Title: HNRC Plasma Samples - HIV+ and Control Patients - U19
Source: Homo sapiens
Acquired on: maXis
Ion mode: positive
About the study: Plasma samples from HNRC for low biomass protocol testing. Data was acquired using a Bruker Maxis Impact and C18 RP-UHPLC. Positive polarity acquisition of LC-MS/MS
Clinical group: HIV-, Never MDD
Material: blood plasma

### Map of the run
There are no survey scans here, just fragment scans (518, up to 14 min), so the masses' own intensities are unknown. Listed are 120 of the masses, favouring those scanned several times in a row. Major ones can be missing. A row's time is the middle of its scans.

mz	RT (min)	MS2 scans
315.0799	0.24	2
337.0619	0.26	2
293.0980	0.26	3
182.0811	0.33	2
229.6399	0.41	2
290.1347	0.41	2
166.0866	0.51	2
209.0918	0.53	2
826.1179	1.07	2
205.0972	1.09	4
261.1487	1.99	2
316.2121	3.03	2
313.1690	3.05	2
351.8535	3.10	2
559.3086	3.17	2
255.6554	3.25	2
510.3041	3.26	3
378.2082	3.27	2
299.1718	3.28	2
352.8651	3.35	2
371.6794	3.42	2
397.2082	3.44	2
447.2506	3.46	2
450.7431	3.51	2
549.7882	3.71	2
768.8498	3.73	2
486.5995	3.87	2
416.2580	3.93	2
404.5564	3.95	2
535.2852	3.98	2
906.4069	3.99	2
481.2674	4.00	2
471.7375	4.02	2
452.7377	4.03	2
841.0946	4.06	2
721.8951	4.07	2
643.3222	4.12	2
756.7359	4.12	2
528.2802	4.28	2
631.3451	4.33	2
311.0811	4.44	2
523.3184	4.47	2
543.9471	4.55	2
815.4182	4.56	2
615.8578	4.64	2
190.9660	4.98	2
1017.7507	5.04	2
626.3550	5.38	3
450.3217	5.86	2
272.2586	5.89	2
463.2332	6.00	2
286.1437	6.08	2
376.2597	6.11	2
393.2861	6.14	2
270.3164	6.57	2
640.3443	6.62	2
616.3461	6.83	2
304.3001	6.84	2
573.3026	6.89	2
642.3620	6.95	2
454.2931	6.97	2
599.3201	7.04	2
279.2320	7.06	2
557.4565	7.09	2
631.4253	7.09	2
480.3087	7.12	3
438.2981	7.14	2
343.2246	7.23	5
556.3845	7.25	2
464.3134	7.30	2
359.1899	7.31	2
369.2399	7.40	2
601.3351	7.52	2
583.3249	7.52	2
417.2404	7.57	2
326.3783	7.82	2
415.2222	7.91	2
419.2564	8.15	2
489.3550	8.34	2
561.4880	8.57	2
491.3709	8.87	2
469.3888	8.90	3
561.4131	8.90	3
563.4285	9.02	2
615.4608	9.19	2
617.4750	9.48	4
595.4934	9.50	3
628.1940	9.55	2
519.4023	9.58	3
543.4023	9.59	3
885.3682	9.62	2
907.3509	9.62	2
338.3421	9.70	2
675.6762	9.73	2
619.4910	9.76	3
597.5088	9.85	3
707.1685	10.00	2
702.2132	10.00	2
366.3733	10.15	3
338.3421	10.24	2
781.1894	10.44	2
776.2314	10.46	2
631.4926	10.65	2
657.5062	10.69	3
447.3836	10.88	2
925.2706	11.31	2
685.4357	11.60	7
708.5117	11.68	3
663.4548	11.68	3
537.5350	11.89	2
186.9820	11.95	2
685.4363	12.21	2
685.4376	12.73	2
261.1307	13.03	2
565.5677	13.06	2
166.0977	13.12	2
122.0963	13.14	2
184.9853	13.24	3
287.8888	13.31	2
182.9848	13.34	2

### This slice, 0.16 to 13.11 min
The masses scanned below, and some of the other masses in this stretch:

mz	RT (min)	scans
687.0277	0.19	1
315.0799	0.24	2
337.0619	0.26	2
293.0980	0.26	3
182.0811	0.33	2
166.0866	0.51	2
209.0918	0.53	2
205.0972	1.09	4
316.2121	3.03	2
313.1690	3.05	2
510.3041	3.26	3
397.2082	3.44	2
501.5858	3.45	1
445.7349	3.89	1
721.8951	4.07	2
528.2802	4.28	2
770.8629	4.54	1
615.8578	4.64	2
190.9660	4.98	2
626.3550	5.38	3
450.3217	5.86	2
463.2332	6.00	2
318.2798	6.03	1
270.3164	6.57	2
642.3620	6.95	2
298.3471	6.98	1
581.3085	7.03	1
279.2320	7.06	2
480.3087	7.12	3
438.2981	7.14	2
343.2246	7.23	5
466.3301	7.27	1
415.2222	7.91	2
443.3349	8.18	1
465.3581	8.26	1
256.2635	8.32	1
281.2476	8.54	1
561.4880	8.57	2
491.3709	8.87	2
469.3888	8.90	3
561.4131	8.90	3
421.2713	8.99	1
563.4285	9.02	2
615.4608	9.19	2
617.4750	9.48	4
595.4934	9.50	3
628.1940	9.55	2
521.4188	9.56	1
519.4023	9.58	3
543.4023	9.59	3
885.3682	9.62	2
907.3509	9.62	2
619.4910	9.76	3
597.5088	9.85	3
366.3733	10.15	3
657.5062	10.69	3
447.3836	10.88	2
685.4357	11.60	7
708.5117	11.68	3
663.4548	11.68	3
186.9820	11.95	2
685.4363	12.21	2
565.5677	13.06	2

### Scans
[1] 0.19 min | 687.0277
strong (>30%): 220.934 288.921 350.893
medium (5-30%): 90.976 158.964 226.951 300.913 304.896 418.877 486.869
Reads as inorganic or metal-containing ion.

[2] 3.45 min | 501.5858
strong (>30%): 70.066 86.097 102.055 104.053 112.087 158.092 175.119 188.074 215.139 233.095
Small ions: 158.092 C6H12N3O2+, 112.087 C5H10N3+, 102.055 C4H8NO2+, 86.097 C5H12N+, 70.066 C4H8N+. Possible markers: 86.097 (leucine or isoleucine immonium), 70.066 (proline immonium).

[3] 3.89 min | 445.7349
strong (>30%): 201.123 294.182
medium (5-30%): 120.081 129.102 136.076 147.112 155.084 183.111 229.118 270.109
Small ions: 147.112 C6H15N2O2+, 129.102 C6H13N2O+, 120.081 C8H10N+.

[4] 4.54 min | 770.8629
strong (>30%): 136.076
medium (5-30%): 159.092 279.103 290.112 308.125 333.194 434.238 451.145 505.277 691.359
Small ions: 159.092 C10H11N2+, 136.076 C8H10NO+. Possible markers: 159.092 (tryptophan immonium), 136.076 (tyrosine immonium).

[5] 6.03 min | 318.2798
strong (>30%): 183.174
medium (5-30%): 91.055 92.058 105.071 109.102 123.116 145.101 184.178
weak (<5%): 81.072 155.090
Small ions: 145.101 C11H13+. Ranked ion formulas (unconfirmed): C21H36NO+, score 0.39.

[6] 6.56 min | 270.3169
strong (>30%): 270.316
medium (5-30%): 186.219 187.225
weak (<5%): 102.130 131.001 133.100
The ion is C18H40N+. This scan alone may not settle the call.

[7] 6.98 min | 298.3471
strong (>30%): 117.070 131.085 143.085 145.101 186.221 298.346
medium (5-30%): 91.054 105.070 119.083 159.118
Best ion formula, uncertain: C20H44N+.

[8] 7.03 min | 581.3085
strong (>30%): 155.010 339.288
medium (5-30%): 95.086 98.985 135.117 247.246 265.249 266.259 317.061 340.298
Tentatively the lipid LPI 18:1 (C27H51O12P, [M+H-H2O]+).
Peaks: 339.288 C21H39O3+ | 155.010 C3H8O5P+ | 135.117 C10H15+ | 98.985 H4O4P+ | 95.086 C7H11+

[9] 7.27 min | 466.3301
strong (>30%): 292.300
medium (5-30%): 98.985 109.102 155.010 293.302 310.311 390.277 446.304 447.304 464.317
Likely the lipid LPE O-18:1 (C23H48NO6P, [M+H]+).
Peaks: 390.277 C20H41NO4P+ | 310.311 C20H40NO+ | 292.300 C20H38N+ | 155.010 C3H8O5P+ | 98.985 H4O4P+

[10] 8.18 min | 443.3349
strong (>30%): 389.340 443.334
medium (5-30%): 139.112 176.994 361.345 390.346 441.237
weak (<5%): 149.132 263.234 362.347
Small ions: 149.132 C11H17+, 139.112 C9H15O+.

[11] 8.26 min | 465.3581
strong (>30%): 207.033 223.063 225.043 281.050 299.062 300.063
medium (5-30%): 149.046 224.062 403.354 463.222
Unassigned.

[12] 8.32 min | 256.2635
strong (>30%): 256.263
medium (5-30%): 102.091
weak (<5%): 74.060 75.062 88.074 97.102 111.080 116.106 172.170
Tentatively Palmitamide, CCCCCCCCCCCCCCCC(N)=O or a related isomer (C16H33NO, [M+H]+).
Peaks: 256.263 C16H34NO+ precursor | 172.170 C10H22NO+ | 116.106 C6H14NO+ | 111.080 C7H11O+ | 102.091 C5H12NO+ | 97.102 C7H13+ | 74.060 C3H8NO+
Ranked candidates for C16H33NO [M+H]+: Palmitamide, CCCCCCCCCCCCCCCC(N)=O: 23% | not listed: 77%

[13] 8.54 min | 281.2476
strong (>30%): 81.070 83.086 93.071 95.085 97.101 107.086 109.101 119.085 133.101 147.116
Tentatively the lipid FA 18:1;O (C18H34O3, [M+H-H2O]+).
Peaks: 147.116 C11H15+ | 133.101 C10H13+ | 119.085 C9H11+ | 109.101 C8H13+ | 107.086 C8H11+ | 97.101 C7H13+ | 95.085 C7H11+ | 93.071 C7H9+ | 83.086 C6H11+ | 81.070 C6H9+

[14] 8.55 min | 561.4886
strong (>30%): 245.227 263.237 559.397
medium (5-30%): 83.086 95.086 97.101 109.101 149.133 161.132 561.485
The ion is C36H65O4+.
Peaks: 561.485 C36H65O4+ precursor | 263.237 C18H31O+ | 245.227 C18H29+ | 161.132 C12H17+ | 149.133 C11H17+ | 109.101 C8H13+ | 97.101 C7H13+ | 95.086 C7H11+ | 83.086 C6H11+

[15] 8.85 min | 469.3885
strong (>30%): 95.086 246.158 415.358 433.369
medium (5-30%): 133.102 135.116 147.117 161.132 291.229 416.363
Best ion formula, uncertain: C28H53O5+. This scan alone may not settle the call.
Peaks: 433.369 C28H49O3+ | 415.358 C28H47O2+ | 161.132 C12H17+ | 147.117 C11H15+ | 135.116 C10H15+ | 133.102 C10H13+ | 95.086 C7H11+

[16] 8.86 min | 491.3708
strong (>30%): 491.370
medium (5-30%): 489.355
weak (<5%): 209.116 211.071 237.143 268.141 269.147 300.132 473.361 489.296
Best ion formula, uncertain: C28H52NaO5+. Another ion of the same compound would help confirm this.

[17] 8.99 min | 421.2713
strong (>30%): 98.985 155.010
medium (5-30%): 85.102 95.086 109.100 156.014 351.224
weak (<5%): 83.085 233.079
Ion C21H42O6P+, likely [M+H]+ of C21H41O6P; structure open.
Peaks: 155.010 C3H8O5P+ | 98.985 H4O4P+ | 95.086 C7H11+ | 85.102 C6H13+ | 83.085 C6H11+

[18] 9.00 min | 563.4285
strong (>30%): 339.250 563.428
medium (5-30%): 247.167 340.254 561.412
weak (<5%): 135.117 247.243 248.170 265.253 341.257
Best ion formula, uncertain: C32H60NaO6+.
Peaks: 563.428 C32H60NaO6+ precursor | 339.250 C18H36NaO4+ | 265.253 C18H33O+ | 247.167 C14H24NaO2+

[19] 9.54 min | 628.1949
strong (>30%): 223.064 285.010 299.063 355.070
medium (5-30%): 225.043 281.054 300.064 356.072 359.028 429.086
No annotation.

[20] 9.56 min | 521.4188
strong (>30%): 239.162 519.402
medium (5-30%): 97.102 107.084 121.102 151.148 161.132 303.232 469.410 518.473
Small ions: 161.132 C12H17+, 151.148 C11H19+.

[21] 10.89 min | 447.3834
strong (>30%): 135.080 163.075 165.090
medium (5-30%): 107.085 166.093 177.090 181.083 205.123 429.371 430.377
Best ion formula, uncertain: C29H51O3+. Another ion of the same compound would help confirm this.
Peaks: 205.123 C13H17O2+ | 177.090 C11H13O2+ | 165.090 C10H13O2+ | 163.075 C10H11O2+ | 135.080 C9H11O+ | 107.085 C8H11+

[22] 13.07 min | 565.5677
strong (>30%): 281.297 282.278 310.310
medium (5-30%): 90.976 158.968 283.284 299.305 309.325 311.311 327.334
Best ion formula, uncertain: C36H73N2O2+. The call may need more than this one scan.
Peaks: 310.310 C20H40NO+ | 299.305 C18H39N2O+ | 282.278 C18H36NO+
Ranked candidates for C36H72N2O2 [M+H]+: N-[2-(hexadecanoylamino)ethyl]octadecanamide, CCCCCCCCCCCCCCCCCC(=O)NCCNC(=O)CCCCCCCCCCCCCCC: 11% | CCCCCCCCCCCCCCCC(=O)NCCN(CC)C(=O)CCCCCCCCCCCCCCC (in silico): 5% | not listed: 84%

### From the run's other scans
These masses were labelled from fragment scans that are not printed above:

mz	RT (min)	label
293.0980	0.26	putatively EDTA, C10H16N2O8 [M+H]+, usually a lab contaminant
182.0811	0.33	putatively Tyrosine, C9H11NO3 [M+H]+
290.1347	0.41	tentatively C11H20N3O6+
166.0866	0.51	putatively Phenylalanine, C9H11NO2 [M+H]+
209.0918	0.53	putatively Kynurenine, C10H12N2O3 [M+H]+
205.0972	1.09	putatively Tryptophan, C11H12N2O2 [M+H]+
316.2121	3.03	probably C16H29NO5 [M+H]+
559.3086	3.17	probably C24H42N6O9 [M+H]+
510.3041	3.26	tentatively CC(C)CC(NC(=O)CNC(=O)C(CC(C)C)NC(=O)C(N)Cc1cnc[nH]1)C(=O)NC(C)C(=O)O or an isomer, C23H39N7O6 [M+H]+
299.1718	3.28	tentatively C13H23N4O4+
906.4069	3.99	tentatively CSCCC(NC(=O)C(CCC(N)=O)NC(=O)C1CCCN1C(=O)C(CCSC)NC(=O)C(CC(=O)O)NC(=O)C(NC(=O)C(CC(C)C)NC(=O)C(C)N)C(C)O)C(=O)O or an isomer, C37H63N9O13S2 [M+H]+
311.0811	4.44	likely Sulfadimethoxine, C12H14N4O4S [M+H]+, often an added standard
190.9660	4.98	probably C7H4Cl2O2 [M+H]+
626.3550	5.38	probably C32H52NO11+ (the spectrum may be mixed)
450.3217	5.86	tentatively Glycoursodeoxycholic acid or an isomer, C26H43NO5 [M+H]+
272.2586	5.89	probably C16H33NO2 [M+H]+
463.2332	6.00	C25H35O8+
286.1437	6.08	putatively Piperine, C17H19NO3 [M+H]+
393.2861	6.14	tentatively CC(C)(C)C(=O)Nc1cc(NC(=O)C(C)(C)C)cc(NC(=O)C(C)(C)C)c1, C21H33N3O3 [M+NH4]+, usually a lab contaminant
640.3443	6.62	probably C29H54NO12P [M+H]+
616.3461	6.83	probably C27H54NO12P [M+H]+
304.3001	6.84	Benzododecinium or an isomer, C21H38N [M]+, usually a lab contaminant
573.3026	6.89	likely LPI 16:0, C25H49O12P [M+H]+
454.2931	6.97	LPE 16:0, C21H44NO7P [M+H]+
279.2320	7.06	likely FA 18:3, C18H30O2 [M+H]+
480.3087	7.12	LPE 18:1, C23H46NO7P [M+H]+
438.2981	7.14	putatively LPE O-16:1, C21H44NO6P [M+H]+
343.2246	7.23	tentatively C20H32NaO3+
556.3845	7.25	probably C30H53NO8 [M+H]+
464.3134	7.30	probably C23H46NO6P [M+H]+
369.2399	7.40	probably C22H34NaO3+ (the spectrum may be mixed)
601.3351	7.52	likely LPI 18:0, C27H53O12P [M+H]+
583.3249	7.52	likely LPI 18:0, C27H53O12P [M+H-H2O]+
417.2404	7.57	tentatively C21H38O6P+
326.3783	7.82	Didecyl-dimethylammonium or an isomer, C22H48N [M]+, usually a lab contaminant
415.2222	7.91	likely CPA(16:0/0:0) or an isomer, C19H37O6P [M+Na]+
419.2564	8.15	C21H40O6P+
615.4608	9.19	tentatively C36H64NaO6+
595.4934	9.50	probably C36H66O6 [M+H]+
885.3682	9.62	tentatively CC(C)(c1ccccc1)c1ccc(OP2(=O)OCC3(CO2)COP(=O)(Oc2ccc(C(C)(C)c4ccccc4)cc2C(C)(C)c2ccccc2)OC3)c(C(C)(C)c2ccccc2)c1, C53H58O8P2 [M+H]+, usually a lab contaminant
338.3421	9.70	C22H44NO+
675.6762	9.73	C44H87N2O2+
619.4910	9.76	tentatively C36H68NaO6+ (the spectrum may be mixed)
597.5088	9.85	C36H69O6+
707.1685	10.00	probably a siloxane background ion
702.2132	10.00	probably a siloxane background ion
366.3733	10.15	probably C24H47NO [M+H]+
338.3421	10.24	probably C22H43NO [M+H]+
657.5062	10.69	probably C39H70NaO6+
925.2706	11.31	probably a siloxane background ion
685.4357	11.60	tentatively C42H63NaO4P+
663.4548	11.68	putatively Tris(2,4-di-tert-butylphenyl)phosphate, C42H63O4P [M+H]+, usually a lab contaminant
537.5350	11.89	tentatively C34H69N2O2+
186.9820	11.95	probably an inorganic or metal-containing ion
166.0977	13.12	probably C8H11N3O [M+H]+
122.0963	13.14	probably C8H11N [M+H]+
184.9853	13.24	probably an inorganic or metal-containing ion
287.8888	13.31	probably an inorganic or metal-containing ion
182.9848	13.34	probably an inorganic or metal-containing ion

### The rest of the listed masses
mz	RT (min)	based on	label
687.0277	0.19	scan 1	probably an inorganic or metal-containing ion
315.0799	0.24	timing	probably [M+Na]+ of the molecule that gives 293.0980 (putatively EDTA), usually a lab contaminant
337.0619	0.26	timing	probably [M+2Na-H]+ of the molecule that gives 293.0980 (putatively EDTA), usually a lab contaminant
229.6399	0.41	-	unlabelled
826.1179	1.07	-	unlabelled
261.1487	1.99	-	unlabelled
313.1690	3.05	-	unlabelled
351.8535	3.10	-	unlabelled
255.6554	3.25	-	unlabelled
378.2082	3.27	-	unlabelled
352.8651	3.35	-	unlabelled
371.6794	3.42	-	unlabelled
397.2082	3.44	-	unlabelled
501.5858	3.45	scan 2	unlabelled
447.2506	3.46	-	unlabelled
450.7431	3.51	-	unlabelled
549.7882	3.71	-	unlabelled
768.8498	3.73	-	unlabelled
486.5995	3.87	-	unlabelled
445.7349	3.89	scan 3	unlabelled
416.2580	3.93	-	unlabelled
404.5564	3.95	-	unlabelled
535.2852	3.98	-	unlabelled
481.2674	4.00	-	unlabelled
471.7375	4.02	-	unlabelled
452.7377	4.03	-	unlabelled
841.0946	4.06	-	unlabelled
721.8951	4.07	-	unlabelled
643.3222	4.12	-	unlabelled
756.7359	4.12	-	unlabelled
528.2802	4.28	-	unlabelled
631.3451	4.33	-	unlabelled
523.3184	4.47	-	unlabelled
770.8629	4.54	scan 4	unlabelled
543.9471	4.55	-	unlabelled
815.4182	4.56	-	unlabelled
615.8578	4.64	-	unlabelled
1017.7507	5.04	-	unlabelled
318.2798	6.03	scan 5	unlabelled
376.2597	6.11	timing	probably [M+H]+ of the molecule that gives 393.2861 (C21H33N3O3), usually a lab contaminant
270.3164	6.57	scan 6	probably C18H40N+
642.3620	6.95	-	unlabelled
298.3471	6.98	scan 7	tentatively C20H44N+
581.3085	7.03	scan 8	tentatively LPI 18:1, C27H51O12P [M+H-H2O]+
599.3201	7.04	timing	probably [M+H]+ of the molecule that gives 581.3085 (tentatively LPI 18:1)
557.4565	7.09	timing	probably [2M+H]+ of the molecule that gives 279.2320 (likely FA 18:3)
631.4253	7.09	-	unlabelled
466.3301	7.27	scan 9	likely LPE O-18:1, C23H48NO6P [M+H]+
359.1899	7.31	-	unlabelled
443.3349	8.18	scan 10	unlabelled
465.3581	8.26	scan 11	unlabelled
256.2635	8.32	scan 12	tentatively Palmitamide or an isomer, C16H33NO [M+H]+, usually a lab contaminant
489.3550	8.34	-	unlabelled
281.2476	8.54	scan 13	tentatively FA 18:1;O, C18H34O3 [M+H-H2O]+
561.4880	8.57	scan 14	C36H65O4+
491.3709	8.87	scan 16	tentatively C28H52NaO5+
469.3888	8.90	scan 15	tentatively C28H53O5+
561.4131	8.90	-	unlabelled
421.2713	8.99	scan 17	probably C21H41O6P [M+H]+
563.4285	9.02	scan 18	tentatively C32H60NaO6+
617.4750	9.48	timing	probably [M+Na]+ of the molecule that gives 595.4934 (C36H66O6)
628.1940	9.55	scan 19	unlabelled
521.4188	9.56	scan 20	unlabelled
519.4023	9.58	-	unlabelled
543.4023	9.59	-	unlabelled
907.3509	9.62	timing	probably [M+Na]+ of the molecule that gives 885.3682 (C53H58O8P2), usually a lab contaminant
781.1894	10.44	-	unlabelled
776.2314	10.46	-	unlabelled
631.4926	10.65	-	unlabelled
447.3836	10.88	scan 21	tentatively C29H51O3+
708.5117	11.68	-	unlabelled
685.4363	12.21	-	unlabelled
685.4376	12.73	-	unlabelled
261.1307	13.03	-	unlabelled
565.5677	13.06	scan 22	tentatively C36H73N2O2+

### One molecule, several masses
- At 0.26 min, 3 masses probably come from one molecule, putatively EDTA (C10H16N2O8), usually a lab contaminant: 293.0980 [M+H]+, 315.0799 [M+Na]+ and 337.0619 [M+2Na-H]+.
- At 6.14 min, 2 masses probably come from one molecule, tentatively CC(C)(C)C(=O)Nc1cc(NC(=O)C(C)(C)C)cc(NC(=O)C(C)(C)C)c1 (C21H33N3O3), usually a lab contaminant: 393.2861 [M+NH4]+ and 376.2597 [M+H]+.
- At 7.03 min, 2 masses probably come from one molecule, tentatively LPI 18:1 (C27H51O12P): 581.3085 [M+H-H2O]+ and 599.3201 [M+H]+.
- At 7.06 min, 2 masses probably come from one molecule, likely FA 18:3 (C18H30O2): 279.2320 [M+H]+ and 557.4565 [2M+H]+.
- At 9.50 min, 2 masses probably come from one molecule, C36H66O6: 595.4934 [M+H]+ and 617.4750 [M+Na]+.
- At 9.62 min, 2 masses probably come from one molecule, tentatively CC(C)(c1ccccc1)c1ccc(OP2(=O)OCC3(CO2)COP(=O)(Oc2ccc(C(C)(C)c4ccccc4)cc2C(C)(C)c2ccccc2)OC3)c(C(C)(C)c2ccccc2)c1 (C53H58O8P2), usually a lab contaminant: 885.3682 [M+H]+ and 907.3509 [M+Na]+.